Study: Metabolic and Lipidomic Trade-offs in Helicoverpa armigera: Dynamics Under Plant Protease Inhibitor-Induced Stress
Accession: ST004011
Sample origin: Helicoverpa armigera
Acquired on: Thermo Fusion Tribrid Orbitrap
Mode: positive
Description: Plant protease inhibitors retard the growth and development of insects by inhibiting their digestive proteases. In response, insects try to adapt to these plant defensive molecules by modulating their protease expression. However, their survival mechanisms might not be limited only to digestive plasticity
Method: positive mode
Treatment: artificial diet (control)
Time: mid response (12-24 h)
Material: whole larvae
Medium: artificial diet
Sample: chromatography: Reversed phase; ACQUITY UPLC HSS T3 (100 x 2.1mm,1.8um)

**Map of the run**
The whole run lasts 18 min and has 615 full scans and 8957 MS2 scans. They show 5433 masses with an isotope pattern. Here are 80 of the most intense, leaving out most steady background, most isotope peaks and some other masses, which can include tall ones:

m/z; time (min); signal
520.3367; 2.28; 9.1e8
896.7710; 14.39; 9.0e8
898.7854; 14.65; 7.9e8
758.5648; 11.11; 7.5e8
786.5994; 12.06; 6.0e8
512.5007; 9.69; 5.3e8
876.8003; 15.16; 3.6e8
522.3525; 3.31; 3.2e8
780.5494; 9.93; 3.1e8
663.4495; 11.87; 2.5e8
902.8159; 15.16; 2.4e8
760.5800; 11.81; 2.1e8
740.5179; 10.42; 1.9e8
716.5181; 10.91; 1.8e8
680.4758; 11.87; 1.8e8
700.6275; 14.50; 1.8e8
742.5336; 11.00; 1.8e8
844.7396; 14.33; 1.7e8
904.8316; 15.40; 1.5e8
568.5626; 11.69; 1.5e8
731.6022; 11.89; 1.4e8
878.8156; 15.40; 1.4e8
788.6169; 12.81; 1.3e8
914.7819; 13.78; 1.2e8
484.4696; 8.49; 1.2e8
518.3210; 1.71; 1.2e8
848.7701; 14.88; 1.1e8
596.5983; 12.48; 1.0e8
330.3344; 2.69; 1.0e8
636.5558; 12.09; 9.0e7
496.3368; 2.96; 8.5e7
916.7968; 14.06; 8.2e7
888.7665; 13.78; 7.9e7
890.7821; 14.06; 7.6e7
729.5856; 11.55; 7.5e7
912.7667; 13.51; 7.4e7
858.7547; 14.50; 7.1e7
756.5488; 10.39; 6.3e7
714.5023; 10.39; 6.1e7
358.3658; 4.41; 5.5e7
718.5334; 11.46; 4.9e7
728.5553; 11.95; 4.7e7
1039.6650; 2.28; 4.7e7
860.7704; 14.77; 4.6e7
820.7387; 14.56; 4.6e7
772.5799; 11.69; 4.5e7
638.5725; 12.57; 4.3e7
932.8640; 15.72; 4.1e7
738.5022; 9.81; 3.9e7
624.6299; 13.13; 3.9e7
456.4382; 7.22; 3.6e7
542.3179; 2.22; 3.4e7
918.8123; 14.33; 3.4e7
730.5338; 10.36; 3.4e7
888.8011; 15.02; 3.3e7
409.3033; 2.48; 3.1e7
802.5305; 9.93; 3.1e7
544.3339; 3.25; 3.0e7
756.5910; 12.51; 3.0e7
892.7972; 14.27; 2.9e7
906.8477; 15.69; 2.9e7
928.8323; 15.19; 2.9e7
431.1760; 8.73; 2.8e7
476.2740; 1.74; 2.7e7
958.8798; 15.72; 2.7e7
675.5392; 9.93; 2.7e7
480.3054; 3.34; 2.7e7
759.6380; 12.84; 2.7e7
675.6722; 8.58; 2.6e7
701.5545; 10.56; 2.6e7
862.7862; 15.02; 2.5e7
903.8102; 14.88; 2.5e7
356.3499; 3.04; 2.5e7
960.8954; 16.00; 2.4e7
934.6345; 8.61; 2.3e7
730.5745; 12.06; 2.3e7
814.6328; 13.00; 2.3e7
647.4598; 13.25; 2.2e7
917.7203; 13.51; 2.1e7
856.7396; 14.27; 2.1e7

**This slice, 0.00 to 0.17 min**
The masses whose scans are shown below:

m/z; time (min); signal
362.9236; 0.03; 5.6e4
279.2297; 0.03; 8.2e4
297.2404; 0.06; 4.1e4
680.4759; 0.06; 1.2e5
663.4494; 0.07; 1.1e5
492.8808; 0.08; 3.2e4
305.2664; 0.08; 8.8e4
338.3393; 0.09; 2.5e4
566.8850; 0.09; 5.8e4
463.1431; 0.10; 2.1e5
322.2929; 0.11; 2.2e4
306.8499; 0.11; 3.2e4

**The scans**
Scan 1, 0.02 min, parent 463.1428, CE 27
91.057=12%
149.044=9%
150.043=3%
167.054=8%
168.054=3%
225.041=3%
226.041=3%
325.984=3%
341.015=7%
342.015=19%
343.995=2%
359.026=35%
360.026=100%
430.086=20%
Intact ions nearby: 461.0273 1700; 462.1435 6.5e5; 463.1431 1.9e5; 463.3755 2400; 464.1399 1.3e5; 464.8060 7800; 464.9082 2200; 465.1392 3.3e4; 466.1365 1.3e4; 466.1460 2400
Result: Reads as siloxane background ion. A better scan would help confirm this.

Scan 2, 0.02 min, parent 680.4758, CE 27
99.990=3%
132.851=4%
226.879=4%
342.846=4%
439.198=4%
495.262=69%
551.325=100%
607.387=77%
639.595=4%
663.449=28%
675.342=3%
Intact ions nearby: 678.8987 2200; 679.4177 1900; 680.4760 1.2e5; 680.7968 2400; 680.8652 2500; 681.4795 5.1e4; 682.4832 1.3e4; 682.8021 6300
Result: [M+NH4]+ of C42H63O4P; probably Tris(2,4-di-tert-butylphenyl)phosphate, CC(C)(C)c1ccc(OP(=O)(Oc2ccc(C(C)(C)C)cc2C(C)(C)C)Oc2ccc(C(C)(C)C)cc2C(C)(C)C)c(C(C)(C)C)c1 or a near isomer.
Peak assignments:
  663.449 = C42H64O4P+ loss of NH3
  607.387 = C38H56O4P+ loss of C4H11N
  551.325 = C34H48O4P+
  495.262 = C30H40O4P+
Structure candidates for C42H63O4P [M+NH4]+, most likely first:
  Tris(2,4-di-tert-butylphenyl)phosphate, CC(C)(C)c1ccc(OP(=O)(Oc2ccc(C(C)(C)C)cc2C(C)(C)C)Oc2ccc(C(C)(C)C)cc2C(C)(C)C)c(C(C)(C)C)c1 (35%)
  tris(3,5-ditert-butylphenyl) phosphate, CC(C)(C)c1cc(OP(=O)(Oc2cc(C(C)(C)C)cc(C(C)(C)C)c2)Oc2cc(C(C)(C)C)cc(C(C)(C)C)c2)cc(C(C)(C)C)c1 (4%)
  not listed (61%)

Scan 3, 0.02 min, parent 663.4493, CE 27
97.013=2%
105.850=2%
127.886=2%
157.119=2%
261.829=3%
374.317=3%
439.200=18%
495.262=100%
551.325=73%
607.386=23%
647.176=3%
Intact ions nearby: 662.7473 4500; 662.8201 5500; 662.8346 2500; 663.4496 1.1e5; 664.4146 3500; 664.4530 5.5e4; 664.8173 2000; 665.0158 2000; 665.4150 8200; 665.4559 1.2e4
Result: [M+H]+ of C42H63O4P; probably Tris(2,4-di-tert-butylphenyl)phosphate, CC(C)(C)c1ccc(OP(=O)(Oc2ccc(C(C)(C)C)cc2C(C)(C)C)Oc2ccc(C(C)(C)C)cc2C(C)(C)C)c(C(C)(C)C)c1 or a near isomer.
Peak assignments:
  607.386 = C38H56O4P+ loss of C4H8
  551.325 = C34H48O4P+
  495.262 = C30H40O4P+
  439.200 = C26H32O4P+
Structure candidates for C42H63O4P [M+H]+, most likely first:
  Tris(2,4-di-tert-butylphenyl)phosphate, CC(C)(C)c1ccc(OP(=O)(Oc2ccc(C(C)(C)C)cc2C(C)(C)C)Oc2ccc(C(C)(C)C)cc2C(C)(C)C)c(C(C)(C)C)c1 (40%)
  tris(3,5-ditert-butylphenyl) phosphate, CC(C)(C)c1cc(OP(=O)(Oc2cc(C(C)(C)C)cc(C(C)(C)C)c2)Oc2cc(C(C)(C)C)cc(C(C)(C)C)c2)cc(C(C)(C)C)c1 (4%)
  not listed (56%)

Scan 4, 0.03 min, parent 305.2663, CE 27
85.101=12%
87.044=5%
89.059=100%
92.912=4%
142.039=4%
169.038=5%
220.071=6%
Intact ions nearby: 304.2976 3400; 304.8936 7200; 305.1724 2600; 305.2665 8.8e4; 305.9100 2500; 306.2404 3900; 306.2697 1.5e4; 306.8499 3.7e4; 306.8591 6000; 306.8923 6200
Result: Ion C17H37O4+, likely [M+H]+ of C17H36O4; structure open. A better scan would help confirm this.
Peak assignments:
  87.044 = C4H7O2+
  85.101 = C6H13+
Structure candidates for C17H36O4 [M+H]+, most likely first:
  CCCCCCCCCCOCCOCCOCC(C)O (in silico) (14%)
  not listed (86%)

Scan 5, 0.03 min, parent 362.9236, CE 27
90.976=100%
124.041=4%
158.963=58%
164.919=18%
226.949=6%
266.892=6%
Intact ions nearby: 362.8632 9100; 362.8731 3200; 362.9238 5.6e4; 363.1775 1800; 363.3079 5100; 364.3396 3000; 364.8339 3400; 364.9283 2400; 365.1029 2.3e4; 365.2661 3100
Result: Reads as salt cluster ion.

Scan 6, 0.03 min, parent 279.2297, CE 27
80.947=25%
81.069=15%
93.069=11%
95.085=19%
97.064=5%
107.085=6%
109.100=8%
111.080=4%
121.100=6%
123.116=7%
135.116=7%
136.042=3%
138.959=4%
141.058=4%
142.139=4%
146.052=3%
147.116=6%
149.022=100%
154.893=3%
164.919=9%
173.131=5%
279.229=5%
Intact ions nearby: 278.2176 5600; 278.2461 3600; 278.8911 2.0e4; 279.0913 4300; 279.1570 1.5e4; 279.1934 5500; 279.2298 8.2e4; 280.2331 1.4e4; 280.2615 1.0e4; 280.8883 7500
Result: Ion formula C18H31O2+; adduct and structure open. Some main peaks are unassigned, so the spectrum may be mixed.

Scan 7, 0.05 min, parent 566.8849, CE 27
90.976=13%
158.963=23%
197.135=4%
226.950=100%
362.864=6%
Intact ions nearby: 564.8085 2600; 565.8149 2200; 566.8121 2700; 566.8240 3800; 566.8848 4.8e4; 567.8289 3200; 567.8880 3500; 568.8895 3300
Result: Reads as salt cluster ion.

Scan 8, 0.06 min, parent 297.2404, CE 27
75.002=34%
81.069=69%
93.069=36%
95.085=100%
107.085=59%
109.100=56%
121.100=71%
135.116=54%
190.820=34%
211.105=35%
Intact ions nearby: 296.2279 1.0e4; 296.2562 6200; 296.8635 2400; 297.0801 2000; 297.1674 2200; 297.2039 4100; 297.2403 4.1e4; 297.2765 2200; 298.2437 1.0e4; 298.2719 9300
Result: Ion formula C18H33O3+; adduct and structure open. A better scan would help confirm this.
Peak assignments:
  135.116 = C10H15+
  121.100 = C9H13+
  109.100 = C8H13+
  107.085 = C8H11+
  95.085 = C7H11+
  93.069 = C7H9+
  81.069 = C6H9+

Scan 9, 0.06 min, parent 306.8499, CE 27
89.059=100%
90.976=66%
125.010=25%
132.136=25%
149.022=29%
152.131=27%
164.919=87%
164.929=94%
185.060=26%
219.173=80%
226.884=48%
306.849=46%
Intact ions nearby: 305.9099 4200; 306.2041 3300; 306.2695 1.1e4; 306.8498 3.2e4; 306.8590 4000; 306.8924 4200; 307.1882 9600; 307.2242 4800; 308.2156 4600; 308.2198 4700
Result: Reads as inorganic or metal-containing ion. A better scan would help confirm this. The spectrum may be mixed.

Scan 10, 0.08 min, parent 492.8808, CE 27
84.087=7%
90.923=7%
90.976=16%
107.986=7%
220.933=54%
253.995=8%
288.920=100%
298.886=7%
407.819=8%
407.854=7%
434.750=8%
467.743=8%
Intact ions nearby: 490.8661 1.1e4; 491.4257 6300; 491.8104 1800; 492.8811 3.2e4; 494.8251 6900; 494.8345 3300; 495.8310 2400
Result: Reads as inorganic or metal-containing ion.

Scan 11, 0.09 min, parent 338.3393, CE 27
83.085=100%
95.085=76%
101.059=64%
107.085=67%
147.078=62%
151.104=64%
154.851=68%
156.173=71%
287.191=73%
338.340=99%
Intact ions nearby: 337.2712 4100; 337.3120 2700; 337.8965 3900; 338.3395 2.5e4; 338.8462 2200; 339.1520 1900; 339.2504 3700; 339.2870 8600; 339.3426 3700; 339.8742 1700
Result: Ion formula C22H44NO+; adduct and structure open. A better scan would help confirm this.

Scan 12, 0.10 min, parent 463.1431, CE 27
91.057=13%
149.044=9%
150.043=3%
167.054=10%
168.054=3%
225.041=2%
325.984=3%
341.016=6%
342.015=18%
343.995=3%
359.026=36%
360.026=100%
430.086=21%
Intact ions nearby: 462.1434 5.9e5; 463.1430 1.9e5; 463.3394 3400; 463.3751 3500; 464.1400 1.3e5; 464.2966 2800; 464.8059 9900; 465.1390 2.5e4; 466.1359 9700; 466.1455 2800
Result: Reads as siloxane background ion. A better scan would help confirm this.

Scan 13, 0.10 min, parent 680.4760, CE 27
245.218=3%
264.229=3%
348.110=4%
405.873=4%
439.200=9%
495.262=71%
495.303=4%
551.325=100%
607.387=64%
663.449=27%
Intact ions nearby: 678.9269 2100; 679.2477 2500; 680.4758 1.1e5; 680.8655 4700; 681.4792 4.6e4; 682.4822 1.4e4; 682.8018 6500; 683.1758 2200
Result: [M+NH4]+ of C42H63O4P; probably Tris(2,4-di-tert-butylphenyl)phosphate, CC(C)(C)c1ccc(OP(=O)(Oc2ccc(C(C)(C)C)cc2C(C)(C)C)Oc2ccc(C(C)(C)C)cc2C(C)(C)C)c(C(C)(C)C)c1 or a near isomer. Class: Organic phosphoric acids and derivatives.
Peak assignments:
  663.449 = C42H64O4P+ loss of NH3
  607.387 = C38H56O4P+ loss of C4H11N
  551.325 = C34H48O4P+
  495.262 = C30H40O4P+
  439.200 = C26H32O4P+
Structure candidates for C42H63O4P [M+NH4]+, most likely first:
  Tris(2,4-di-tert-butylphenyl)phosphate, CC(C)(C)c1ccc(OP(=O)(Oc2ccc(C(C)(C)C)cc2C(C)(C)C)Oc2ccc(C(C)(C)C)cc2C(C)(C)C)c(C(C)(C)C)c1 (35%)
  tris(3,5-ditert-butylphenyl) phosphate, CC(C)(C)c1cc(OP(=O)(Oc2cc(C(C)(C)C)cc(C(C)(C)C)c2)Oc2cc(C(C)(C)C)cc(C(C)(C)C)c2)cc(C(C)(C)C)c1 (4%)
  not listed (61%)

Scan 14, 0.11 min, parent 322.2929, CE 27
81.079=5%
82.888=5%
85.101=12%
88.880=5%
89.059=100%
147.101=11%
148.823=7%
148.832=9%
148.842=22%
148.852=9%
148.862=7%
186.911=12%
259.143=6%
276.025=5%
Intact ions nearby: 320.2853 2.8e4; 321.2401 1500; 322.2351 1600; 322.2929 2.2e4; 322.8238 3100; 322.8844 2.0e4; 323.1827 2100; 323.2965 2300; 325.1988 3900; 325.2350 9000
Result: Best ion formula, uncertain: C17H40NO4+. This ion alone may not settle the call. The spectrum may be mixed.
Peak assignments:
  147.101 = C7H15O3+
  85.101 = C6H13+

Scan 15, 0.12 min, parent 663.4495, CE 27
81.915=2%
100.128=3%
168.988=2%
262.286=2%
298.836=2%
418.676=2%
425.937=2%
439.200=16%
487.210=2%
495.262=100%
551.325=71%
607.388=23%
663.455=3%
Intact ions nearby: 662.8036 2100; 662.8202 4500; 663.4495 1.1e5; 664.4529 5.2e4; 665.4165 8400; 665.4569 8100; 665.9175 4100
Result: [M+H]+ of C42H63O4P; probably Tris(2,4-di-tert-butylphenyl)phosphate, CC(C)(C)c1ccc(OP(=O)(Oc2ccc(C(C)(C)C)cc2C(C)(C)C)Oc2ccc(C(C)(C)C)cc2C(C)(C)C)c(C(C)(C)C)c1 or a near isomer.
Peak assignments:
  663.455 = C42H64O4P+ (precursor)
  607.388 = C38H56O4P+ loss of C4H8
  551.325 = C34H48O4P+
  495.262 = C30H40O4P+
  439.200 = C26H32O4P+
Structure candidates for C42H63O4P [M+H]+, most likely first:
  Tris(2,4-di-tert-butylphenyl)phosphate, CC(C)(C)c1ccc(OP(=O)(Oc2ccc(C(C)(C)C)cc2C(C)(C)C)Oc2ccc(C(C)(C)C)cc2C(C)(C)C)c(C(C)(C)C)c1 (40%)
  tris(3,5-ditert-butylphenyl) phosphate, CC(C)(C)c1cc(OP(=O)(Oc2cc(C(C)(C)C)cc(C(C)(C)C)c2)Oc2cc(C(C)(C)C)cc(C(C)(C)C)c2)cc(C(C)(C)C)c1 (4%)
  not listed (56%)

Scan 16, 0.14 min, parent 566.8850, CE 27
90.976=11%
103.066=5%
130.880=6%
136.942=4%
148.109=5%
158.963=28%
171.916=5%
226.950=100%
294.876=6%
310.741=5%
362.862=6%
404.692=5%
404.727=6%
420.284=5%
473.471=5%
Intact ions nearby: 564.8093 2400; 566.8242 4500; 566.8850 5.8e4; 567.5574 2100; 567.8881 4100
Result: Reads as salt cluster ion.

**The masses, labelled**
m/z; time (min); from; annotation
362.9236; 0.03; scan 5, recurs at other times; probably a salt cluster ion (perhaps background, or a peak's tail)
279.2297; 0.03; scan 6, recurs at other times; probably C18H31O2+ (the spectrum may be mixed) (perhaps background, or a peak's tail)
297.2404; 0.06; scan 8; probably C18H33O3+
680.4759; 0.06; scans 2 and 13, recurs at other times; likely Tris(2,4-di-tert-butylphenyl)phosphate or an isomer, C42H63O4P [M+NH4]+, usually a lab contaminant (perhaps background, or a peak's tail)
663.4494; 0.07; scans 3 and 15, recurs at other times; likely Tris(2,4-di-tert-butylphenyl)phosphate or an isomer, C42H63O4P [M+H]+, usually a lab contaminant (perhaps background, or a peak's tail)
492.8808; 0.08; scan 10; probably an inorganic or metal-containing ion
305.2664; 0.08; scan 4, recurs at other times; probably C17H36O4 [M+H]+ (perhaps background, or a peak's tail)
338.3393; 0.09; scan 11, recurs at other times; probably C22H44NO+ (perhaps background, or a peak's tail)
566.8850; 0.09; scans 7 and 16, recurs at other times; probably a salt cluster ion (perhaps background, or a peak's tail)
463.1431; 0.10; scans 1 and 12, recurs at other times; probably a siloxane background ion (perhaps background, or a peak's tail)
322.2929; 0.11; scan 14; tentatively C17H40NO4+ (the spectrum may be mixed)
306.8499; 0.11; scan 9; probably an inorganic or metal-containing ion